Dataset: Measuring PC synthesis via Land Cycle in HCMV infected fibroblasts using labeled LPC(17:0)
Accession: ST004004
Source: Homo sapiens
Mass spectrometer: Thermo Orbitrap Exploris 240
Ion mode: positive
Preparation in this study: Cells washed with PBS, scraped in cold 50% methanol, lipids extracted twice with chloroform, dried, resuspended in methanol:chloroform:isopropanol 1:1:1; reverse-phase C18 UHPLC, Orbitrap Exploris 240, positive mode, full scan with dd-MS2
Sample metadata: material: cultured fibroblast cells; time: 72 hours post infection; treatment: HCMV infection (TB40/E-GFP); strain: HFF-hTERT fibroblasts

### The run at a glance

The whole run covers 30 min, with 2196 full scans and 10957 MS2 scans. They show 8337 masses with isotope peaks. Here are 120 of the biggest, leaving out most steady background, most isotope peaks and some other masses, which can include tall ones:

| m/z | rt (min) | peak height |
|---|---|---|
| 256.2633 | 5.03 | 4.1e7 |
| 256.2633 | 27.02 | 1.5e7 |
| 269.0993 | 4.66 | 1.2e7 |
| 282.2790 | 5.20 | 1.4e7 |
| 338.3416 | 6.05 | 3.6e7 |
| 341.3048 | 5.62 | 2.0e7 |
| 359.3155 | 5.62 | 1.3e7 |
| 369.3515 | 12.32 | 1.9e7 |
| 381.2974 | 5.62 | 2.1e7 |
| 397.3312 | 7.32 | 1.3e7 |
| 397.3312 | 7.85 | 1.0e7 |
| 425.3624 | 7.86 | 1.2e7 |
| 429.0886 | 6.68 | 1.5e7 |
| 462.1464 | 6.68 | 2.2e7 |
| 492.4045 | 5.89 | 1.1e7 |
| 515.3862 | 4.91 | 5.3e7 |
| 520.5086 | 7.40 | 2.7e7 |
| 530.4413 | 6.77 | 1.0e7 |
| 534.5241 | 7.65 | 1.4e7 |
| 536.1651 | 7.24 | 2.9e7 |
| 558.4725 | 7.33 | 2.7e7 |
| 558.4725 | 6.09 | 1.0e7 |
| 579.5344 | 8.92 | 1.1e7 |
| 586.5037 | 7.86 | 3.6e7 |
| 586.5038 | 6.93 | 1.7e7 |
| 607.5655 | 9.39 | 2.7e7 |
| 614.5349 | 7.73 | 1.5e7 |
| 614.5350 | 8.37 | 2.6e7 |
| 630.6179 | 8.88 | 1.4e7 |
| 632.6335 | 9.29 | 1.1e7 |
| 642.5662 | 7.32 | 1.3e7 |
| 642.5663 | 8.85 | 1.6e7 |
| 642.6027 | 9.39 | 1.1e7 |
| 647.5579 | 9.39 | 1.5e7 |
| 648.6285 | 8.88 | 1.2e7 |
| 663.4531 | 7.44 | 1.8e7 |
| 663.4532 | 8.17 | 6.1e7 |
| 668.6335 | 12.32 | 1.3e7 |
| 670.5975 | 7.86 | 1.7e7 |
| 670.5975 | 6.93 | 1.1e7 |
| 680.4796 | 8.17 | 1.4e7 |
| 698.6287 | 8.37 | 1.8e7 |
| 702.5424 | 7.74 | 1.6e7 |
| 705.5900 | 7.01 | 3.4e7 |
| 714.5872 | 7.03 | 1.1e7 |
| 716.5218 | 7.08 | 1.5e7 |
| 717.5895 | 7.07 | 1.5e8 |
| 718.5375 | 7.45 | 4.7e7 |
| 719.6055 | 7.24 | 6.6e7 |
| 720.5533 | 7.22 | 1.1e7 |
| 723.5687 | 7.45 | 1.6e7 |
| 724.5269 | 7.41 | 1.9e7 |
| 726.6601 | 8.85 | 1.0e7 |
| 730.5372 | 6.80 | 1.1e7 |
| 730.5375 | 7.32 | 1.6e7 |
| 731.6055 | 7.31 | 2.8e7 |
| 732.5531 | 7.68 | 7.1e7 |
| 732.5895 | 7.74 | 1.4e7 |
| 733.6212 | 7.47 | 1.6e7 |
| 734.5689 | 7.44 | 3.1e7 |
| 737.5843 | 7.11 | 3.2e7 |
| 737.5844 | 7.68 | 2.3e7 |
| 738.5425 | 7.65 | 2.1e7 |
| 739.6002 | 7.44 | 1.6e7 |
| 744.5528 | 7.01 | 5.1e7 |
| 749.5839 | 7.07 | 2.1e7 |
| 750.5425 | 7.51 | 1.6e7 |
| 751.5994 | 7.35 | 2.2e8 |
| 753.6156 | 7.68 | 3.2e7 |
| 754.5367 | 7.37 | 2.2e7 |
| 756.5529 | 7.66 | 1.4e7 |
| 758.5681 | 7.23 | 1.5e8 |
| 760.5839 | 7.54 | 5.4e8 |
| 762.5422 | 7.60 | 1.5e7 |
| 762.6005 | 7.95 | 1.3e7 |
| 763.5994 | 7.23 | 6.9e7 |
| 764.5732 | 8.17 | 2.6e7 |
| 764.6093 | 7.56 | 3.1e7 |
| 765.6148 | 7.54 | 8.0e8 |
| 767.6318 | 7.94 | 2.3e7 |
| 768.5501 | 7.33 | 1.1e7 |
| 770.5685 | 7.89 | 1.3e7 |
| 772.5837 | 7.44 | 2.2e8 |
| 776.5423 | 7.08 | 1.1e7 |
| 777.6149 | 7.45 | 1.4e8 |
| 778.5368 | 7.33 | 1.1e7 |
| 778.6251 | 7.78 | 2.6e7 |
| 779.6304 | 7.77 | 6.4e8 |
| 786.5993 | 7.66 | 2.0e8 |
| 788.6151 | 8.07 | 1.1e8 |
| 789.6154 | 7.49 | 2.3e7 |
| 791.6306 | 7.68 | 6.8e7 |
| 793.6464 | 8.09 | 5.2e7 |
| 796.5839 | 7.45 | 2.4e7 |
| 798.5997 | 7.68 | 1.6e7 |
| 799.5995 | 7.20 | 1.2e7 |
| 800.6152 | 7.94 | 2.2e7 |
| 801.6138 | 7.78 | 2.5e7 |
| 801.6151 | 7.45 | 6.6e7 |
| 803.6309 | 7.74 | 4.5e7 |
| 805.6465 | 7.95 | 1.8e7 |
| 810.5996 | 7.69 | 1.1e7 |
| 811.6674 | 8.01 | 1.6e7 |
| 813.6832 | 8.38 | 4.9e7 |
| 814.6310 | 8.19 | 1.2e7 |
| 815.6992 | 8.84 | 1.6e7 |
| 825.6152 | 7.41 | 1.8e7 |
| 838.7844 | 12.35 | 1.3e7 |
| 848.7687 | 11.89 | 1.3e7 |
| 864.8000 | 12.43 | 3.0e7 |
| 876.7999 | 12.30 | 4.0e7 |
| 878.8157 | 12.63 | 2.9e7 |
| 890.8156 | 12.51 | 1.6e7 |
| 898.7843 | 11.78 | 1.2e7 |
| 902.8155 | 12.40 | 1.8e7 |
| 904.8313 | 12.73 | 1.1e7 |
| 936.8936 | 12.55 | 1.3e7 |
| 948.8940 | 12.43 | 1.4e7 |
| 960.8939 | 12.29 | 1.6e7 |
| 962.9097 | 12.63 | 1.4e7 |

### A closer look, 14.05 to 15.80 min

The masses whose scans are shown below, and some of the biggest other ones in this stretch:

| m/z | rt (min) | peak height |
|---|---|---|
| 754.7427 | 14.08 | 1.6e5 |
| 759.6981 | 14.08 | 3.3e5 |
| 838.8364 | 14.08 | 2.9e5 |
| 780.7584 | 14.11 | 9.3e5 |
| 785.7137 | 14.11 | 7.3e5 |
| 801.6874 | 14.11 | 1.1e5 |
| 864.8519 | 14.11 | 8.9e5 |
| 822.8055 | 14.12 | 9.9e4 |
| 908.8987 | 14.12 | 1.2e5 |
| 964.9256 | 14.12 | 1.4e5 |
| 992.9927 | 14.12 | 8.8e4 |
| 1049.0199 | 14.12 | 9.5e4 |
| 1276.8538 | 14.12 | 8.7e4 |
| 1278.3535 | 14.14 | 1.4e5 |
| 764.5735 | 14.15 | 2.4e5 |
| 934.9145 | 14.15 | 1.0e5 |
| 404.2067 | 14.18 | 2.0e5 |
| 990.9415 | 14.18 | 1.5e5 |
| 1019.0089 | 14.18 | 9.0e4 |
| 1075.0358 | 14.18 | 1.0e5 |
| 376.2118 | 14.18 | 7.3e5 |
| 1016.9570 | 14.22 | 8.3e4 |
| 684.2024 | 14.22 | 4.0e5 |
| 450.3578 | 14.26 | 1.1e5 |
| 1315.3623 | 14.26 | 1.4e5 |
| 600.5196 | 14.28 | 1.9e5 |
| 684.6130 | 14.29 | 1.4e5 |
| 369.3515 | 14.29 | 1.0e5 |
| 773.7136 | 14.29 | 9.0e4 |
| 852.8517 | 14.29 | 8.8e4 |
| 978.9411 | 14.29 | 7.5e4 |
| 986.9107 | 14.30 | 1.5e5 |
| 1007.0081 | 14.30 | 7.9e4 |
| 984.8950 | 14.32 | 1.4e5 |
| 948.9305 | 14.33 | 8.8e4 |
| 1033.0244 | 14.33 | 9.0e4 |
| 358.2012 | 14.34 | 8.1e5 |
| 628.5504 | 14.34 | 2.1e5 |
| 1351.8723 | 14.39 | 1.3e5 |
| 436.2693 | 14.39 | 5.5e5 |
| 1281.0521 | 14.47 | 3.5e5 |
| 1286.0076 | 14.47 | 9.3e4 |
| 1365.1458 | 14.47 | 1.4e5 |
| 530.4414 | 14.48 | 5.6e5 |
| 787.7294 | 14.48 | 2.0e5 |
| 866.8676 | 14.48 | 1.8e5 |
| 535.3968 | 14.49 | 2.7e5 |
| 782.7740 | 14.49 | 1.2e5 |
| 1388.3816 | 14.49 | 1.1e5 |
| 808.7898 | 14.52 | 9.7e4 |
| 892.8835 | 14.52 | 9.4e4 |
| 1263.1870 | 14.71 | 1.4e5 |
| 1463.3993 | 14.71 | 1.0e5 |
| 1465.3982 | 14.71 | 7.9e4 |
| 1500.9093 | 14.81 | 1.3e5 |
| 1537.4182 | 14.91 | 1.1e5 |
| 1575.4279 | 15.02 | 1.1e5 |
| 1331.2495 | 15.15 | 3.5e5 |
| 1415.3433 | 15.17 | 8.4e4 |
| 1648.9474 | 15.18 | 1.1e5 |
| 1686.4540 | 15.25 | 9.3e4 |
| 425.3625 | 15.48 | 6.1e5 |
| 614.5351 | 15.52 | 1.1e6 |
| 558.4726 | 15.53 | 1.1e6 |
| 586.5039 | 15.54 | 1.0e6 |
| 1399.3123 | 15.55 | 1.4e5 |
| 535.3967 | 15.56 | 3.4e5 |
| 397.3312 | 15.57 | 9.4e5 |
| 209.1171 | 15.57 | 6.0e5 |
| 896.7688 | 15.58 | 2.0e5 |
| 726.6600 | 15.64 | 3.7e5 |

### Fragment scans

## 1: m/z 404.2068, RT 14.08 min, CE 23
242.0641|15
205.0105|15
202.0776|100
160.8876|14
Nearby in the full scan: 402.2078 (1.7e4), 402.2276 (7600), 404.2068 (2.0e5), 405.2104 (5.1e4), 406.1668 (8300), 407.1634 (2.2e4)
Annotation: Ion formula probably C22H30NO6+. This scan alone may not settle the call. Confidence 0.72.
Peak formulas, by exact mass: 202.0776 C16H10+•

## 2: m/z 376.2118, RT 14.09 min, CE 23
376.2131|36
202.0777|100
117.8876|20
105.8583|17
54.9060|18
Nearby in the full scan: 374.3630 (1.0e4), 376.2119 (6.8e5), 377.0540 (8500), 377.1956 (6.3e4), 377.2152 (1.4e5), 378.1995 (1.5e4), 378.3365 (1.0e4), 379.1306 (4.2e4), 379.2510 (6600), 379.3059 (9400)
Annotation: Likely Bisphenol A (2,3-dihydroxypropyl) glycidyl ether, CC(C)(c1ccc(OCC(O)CO)cc1)c1ccc(OCC2CO2)cc1 (C21H26O5, [M+NH4]+). This scan alone may not settle the call. Confidence 0.71.
Possible structures for C21H26O5 [M+NH4]+ (probability): 71% Bisphenol A (2,3-dihydroxypropyl) glycidyl ether, CC(C)(c1ccc(OCC(O)CO)cc1)c1ccc(OCC2CO2)cc1; 29% not listed
Peak formulas, by exact mass: 202.0777 C16H10+•; 376.2131 C21H30NO5+ precursor

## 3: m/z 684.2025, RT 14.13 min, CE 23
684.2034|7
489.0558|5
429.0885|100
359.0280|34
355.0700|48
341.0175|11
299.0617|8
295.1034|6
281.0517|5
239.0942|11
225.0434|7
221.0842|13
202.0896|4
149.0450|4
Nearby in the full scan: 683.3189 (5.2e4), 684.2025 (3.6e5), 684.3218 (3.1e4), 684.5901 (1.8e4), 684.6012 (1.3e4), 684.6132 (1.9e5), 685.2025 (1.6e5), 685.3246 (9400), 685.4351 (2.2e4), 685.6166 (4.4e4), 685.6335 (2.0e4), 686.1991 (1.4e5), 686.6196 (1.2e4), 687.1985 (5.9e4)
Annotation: Reads as siloxane background ion. Confidence 0.95.

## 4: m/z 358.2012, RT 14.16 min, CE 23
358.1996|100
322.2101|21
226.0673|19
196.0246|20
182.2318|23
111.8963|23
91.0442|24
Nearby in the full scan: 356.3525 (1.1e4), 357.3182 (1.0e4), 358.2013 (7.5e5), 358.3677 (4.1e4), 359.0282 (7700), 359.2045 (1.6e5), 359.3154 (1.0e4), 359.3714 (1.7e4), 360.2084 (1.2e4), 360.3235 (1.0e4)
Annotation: Ion formula probably C21H28NO4+. This scan alone may not settle the call.

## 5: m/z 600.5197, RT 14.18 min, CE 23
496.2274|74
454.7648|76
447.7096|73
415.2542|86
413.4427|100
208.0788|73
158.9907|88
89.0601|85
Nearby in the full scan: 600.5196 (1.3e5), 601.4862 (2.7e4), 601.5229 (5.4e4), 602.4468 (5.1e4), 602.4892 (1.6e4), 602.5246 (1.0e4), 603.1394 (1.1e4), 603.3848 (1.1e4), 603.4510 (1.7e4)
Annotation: Ion formula probably C35H70NO6+. This scan alone may not settle the call. Much of the strong signal is not assigned to this ion.

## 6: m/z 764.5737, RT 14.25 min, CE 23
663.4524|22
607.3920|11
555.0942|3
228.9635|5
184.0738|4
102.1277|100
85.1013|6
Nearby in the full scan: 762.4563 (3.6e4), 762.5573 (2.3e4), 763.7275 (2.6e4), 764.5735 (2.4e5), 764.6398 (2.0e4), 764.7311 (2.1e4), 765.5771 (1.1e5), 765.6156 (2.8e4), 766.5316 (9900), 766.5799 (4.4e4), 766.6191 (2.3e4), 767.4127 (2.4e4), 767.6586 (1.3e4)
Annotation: No confident match or formula.

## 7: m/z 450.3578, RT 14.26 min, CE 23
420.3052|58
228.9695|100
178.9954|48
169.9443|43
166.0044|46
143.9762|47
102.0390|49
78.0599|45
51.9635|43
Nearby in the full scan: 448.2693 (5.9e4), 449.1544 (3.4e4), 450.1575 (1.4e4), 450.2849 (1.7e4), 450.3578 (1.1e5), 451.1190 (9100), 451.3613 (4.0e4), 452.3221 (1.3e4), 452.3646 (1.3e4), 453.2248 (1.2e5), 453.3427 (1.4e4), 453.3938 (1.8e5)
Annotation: Ion formula probably C27H48NO4+. This scan alone may not settle the call. Much of the strong signal is not assigned to this ion.

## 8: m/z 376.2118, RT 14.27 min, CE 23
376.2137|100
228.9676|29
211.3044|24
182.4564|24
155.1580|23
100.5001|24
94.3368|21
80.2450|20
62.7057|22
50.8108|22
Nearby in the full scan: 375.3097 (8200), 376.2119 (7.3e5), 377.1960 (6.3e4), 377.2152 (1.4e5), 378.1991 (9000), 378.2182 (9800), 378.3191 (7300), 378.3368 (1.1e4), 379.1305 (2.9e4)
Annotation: Ion formula probably C21H30NO5+. This scan alone may not settle the call. Much of the strong signal is not assigned to this ion.

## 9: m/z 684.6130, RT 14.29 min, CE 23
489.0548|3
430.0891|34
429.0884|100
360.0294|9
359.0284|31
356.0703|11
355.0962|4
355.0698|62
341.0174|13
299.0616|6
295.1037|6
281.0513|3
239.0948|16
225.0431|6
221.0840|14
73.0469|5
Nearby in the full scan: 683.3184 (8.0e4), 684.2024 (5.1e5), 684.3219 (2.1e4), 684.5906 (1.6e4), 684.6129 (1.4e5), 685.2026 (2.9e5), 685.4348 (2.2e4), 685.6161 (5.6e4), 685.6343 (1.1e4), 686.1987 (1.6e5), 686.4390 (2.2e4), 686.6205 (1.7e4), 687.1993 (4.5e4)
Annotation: Reads as siloxane background ion. Confidence 0.95. The spectrum may be mixed.

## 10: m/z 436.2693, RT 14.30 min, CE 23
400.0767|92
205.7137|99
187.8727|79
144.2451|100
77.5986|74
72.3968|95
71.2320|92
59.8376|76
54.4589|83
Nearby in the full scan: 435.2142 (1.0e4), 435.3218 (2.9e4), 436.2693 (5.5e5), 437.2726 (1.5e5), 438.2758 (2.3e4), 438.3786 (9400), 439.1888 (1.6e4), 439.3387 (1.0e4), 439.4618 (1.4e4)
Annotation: Ion formula probably C24H38NO6+. This scan alone may not settle the call. Much of the strong signal is not assigned to this ion.

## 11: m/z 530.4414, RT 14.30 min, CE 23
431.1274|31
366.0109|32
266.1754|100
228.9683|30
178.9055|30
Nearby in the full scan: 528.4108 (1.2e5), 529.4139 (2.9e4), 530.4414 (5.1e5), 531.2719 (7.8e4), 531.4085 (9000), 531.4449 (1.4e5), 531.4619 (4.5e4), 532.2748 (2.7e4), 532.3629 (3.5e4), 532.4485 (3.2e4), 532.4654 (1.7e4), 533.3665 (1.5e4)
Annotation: Composition C30H60NO6+; not identified further. This scan alone may not settle the call. Much of the strong signal is not assigned to this ion.

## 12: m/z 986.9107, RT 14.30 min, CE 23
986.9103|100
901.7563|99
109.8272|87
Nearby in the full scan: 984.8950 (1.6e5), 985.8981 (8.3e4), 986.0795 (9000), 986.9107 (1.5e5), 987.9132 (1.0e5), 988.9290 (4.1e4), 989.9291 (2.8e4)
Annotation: Ion formula probably C63H120NO6+. This scan alone may not settle the call. Much of the strong signal is not assigned to this ion.

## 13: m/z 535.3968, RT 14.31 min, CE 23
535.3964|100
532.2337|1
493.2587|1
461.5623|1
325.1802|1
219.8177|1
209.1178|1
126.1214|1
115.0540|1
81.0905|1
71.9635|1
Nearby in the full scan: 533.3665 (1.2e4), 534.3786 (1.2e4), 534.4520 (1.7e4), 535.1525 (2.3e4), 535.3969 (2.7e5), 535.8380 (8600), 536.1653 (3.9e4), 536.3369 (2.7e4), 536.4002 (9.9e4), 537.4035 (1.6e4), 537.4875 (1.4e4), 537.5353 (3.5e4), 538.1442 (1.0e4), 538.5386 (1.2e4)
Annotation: Ion formula probably C30H56NaO6+. This ion alone may not settle the call.

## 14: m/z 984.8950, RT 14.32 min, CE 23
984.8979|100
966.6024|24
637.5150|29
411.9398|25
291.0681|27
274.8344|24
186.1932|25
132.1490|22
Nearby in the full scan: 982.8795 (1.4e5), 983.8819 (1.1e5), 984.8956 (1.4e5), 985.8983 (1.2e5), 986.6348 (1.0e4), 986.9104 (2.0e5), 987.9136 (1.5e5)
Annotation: Ion formula probably C63H118NO6+. This scan alone may not settle the call. Much of the strong signal is not assigned to this ion.

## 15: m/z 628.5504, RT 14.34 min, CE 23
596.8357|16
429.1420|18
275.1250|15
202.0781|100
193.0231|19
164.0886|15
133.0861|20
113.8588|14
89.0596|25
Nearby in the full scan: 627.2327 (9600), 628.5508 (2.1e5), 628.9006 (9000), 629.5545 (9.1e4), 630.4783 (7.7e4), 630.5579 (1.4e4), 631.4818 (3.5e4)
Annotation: Ion formula probably C37H74NO6+. This scan alone may not settle the call.

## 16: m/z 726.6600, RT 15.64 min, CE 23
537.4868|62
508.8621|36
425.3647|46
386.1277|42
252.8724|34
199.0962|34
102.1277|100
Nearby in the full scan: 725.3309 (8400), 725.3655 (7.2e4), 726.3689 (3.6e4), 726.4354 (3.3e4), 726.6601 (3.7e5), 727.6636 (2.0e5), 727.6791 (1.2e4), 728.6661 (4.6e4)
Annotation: Composition C44H88NO6+; not identified further. Confidence 0.90. Class: Glycerolipids.
Peak formulas, by exact mass: 199.0962 C10H15O4+; 537.4868 C34H65O4+ (C10H23NO2 lost)

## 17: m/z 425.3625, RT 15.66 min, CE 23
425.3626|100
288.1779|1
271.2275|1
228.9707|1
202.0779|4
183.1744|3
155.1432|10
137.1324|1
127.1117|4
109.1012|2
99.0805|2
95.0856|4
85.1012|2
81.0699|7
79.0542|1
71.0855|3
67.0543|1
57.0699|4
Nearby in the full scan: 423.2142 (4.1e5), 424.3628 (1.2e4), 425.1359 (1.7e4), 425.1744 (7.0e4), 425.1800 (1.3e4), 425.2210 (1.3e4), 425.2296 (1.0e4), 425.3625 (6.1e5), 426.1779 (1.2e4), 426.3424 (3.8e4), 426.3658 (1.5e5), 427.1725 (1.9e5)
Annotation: Composition C26H49O4+; not identified further. Possibly formed in the source. Confidence 1.00.
Peak formulas, by exact mass: 57.0699 C4H9+; 67.0543 C5H7+; 71.0855 C5H11+; 79.0542 C6H7+; 81.0699 C6H9+; 85.1012 C6H13+; 95.0856 C7H11+; 99.0805 C6H11O+; 109.1012 C8H13+; 127.1117 C8H15O+; 137.1324 C10H17+; 155.1432 C10H19O+; 183.1744 C12H23O+; 271.2275 C16H31O3+ (C10H18O lost); 425.3626 C26H49O4+ precursor

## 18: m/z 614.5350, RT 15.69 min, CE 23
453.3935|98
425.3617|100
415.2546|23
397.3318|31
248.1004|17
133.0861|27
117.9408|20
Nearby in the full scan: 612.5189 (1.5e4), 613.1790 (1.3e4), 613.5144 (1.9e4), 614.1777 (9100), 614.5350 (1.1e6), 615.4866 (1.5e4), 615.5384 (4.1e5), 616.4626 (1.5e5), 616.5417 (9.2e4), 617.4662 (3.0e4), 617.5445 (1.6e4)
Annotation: Ion formula probably C36H72NO6+.
Peak formulas, by exact mass: 397.3318 C24H45O4+; 425.3617 C26H49O4+ (C10H23NO2 lost); 453.3935 C28H53O4+ (C8H19NO2 lost)

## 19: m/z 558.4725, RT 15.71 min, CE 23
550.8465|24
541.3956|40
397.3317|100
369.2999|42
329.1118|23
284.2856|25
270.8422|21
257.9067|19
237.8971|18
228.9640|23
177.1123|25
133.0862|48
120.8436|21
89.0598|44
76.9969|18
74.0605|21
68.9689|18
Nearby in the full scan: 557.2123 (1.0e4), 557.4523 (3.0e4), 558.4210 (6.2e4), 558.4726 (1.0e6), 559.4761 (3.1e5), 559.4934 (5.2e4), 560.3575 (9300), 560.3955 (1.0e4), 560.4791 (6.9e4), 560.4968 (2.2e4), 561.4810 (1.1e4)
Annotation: Composition C32H64NO6+; not identified further. Confidence 0.98. Class: Glycerolipids. This scan alone may not settle the call.
Peak formulas, by exact mass: 369.2999 C22H41O4+ (C10H23NO2 lost); 397.3317 C24H45O4+ (C8H19NO2 lost)

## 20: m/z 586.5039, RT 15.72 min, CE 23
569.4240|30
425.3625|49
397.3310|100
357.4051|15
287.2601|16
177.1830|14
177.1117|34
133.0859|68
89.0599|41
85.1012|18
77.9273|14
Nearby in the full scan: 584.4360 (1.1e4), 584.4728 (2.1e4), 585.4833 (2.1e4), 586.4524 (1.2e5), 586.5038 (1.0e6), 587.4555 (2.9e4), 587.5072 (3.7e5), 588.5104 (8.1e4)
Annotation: Ion formula probably C34H68NO6+.
Peak formulas, by exact mass: 85.1012 C6H13+; 287.2601 C20H33N+•; 397.3310 C24H45O4+ (C10H23NO2 lost); 425.3625 C26H49O4+ (C8H19NO2 lost)

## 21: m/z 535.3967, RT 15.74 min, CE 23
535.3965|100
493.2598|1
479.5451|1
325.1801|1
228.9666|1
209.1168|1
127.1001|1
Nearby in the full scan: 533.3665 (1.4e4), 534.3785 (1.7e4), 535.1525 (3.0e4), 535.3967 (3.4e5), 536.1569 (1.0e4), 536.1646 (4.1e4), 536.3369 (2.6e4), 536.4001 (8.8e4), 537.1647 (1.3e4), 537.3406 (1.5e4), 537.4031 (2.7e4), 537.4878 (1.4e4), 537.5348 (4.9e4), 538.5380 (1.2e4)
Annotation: Ion formula probably C30H56NaO6+. This ion alone may not settle the call.

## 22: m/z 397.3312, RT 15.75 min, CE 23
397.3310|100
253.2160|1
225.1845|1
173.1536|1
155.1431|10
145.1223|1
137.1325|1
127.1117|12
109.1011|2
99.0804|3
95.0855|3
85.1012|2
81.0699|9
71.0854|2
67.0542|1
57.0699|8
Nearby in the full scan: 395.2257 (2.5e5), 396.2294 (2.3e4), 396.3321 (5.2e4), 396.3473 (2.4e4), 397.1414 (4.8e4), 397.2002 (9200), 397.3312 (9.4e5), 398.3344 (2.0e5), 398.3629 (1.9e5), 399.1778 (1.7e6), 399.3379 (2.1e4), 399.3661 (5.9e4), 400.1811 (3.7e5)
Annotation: Composition C24H45O4+; not identified further. Possibly formed in the source. Confidence 0.99.
Peak formulas, by exact mass: 57.0699 C4H9+; 67.0542 C5H7+; 71.0854 C5H11+; 81.0699 C6H9+; 85.1012 C6H13+; 95.0855 C7H11+; 99.0804 C6H11O+; 109.1011 C8H13+; 127.1117 C8H15O+; 137.1325 C10H17+; 145.1223 C8H17O2+; 155.1431 C10H19O+; 173.1536 C10H21O2+; 225.1845 C14H25O2+ (C10H20O2 lost); 253.2160 C16H29O2+ (C8H16O2 lost); 397.3310 C24H45O4+ precursor

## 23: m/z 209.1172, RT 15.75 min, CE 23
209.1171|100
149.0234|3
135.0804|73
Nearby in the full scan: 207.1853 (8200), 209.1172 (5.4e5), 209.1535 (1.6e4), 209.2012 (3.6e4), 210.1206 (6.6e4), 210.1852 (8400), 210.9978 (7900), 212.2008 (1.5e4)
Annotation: Ion C12H17O3+, likely [M+H]+ of C12H16O3; structure open. Confidence 0.84.
Peak formulas, by exact mass: 135.0804 C9H11O+ (C3H6O2 lost); 209.1171 C12H17O3+ precursor

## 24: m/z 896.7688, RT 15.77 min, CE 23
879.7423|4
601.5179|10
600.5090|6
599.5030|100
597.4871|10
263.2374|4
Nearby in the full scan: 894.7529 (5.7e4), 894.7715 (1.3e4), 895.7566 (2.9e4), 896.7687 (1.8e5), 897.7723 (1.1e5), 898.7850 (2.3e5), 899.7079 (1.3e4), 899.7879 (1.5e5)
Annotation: triacylglycerol; TG 54:6; C57H98O6; [M+NH4]+. Only the total of carbons and double bonds is known.
Peak formulas, by exact mass: 597.4871 C39H65O4+; 599.5030 C39H67O4+; 601.5179 C39H69O4+

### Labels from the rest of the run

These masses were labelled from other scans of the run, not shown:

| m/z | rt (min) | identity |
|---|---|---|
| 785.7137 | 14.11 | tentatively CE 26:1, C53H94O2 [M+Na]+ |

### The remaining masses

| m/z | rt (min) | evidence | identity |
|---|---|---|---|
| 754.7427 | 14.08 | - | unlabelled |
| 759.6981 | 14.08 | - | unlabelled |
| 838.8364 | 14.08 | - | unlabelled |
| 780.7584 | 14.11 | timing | probably [M+NH4]+ of the molecule that gives 785.7137 (tentatively CE 26:1) |
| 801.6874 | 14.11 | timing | probably [M+K]+ of the molecule that gives 785.7137 (tentatively CE 26:1) |
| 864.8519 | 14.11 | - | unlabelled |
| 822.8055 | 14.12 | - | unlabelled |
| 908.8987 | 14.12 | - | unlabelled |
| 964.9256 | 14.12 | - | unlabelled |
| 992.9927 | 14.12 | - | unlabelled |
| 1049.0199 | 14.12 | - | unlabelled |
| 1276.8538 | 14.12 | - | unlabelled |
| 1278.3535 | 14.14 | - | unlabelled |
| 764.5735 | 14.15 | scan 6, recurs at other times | unlabelled (perhaps background, or a peak's tail) |
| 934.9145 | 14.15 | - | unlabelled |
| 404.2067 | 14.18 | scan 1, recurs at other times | tentatively C22H30NO6+ (perhaps background, or a peak's tail) |
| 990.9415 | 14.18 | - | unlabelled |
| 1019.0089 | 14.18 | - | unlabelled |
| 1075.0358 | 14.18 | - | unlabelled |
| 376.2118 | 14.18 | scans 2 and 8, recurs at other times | likely Bisphenol A (2,3-dihydroxypropyl) glycidyl ether, C21H26O5 [M+NH4]+, usually a lab contaminant (perhaps background, or a peak's tail) |
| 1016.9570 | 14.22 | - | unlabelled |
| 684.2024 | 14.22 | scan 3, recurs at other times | probably a siloxane background ion (perhaps background, or a peak's tail) |
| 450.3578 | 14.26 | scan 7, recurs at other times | tentatively C27H48NO4+ (the spectrum may be mixed) (perhaps background, or a peak's tail) |
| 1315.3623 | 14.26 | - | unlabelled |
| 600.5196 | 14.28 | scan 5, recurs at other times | tentatively C35H70NO6+ (the spectrum may be mixed) (perhaps background, or a peak's tail) |
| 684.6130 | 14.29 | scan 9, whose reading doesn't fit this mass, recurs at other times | unlabelled (perhaps background, or a peak's tail) |
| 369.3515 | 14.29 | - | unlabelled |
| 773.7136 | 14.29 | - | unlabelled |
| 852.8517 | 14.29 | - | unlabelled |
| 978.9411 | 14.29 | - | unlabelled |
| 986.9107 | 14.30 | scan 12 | tentatively C63H120NO6+ (the spectrum may be mixed) |
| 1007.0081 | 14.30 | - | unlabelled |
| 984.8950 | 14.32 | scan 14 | tentatively C63H118NO6+ (the spectrum may be mixed) |
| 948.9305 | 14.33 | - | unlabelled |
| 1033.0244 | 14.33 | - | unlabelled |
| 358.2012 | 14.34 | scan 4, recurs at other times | tentatively C21H28NO4+ (perhaps background, or a peak's tail) |
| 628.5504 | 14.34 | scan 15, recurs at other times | tentatively C37H74NO6+ (perhaps background, or a peak's tail) |
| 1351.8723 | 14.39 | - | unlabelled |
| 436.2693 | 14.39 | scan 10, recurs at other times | tentatively C24H38NO6+ (the spectrum may be mixed) (perhaps background, or a peak's tail) |
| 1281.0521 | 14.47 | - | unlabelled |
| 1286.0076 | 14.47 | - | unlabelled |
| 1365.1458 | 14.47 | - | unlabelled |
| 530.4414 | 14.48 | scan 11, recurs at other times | probably C30H60NO6+ (the spectrum may be mixed) (perhaps background, or a peak's tail) |
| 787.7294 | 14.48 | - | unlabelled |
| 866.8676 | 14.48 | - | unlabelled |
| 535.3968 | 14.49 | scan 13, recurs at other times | tentatively C30H56NaO6+ (perhaps background, or a peak's tail) |
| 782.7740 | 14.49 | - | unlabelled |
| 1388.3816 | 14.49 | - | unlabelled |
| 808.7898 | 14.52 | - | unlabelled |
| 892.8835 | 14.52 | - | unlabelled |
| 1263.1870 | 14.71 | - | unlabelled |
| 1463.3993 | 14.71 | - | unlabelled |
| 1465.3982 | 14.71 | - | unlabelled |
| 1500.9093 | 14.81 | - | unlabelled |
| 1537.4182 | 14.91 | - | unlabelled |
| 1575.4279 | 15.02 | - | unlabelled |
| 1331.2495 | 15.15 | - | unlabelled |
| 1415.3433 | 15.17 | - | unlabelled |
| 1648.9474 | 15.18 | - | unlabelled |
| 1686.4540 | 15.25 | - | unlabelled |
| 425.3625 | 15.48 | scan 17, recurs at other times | C26H49O4+ (perhaps background, or a peak's tail) |
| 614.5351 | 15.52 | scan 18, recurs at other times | tentatively C36H72NO6+ (perhaps background, or a peak's tail) |
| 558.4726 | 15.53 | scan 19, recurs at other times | probably C32H64NO6+ (perhaps background, or a peak's tail) |
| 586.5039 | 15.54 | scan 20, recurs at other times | tentatively C34H68NO6+ (perhaps background, or a peak's tail) |
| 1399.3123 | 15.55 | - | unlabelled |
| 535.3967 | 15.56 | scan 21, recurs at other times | tentatively C30H56NaO6+ (perhaps background, or a peak's tail) |
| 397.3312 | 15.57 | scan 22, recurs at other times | C24H45O4+ (perhaps background, or a peak's tail) |
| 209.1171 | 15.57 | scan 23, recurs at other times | probably C12H16O3 [M+H]+ (perhaps background, or a peak's tail) |
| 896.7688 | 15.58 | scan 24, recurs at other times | TG 54:6, C57H98O6 [M+NH4]+ (perhaps background, or a peak's tail) |
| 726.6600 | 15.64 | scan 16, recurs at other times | C44H88NO6+ (perhaps background, or a peak's tail) |

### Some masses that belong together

- At 14.11 min, 3 masses probably come from one molecule, tentatively CE 26:1 (C53H94O2): 785.7137 [M+Na]+, 780.7584 [M+NH4]+ and 801.6874 [M+K]+.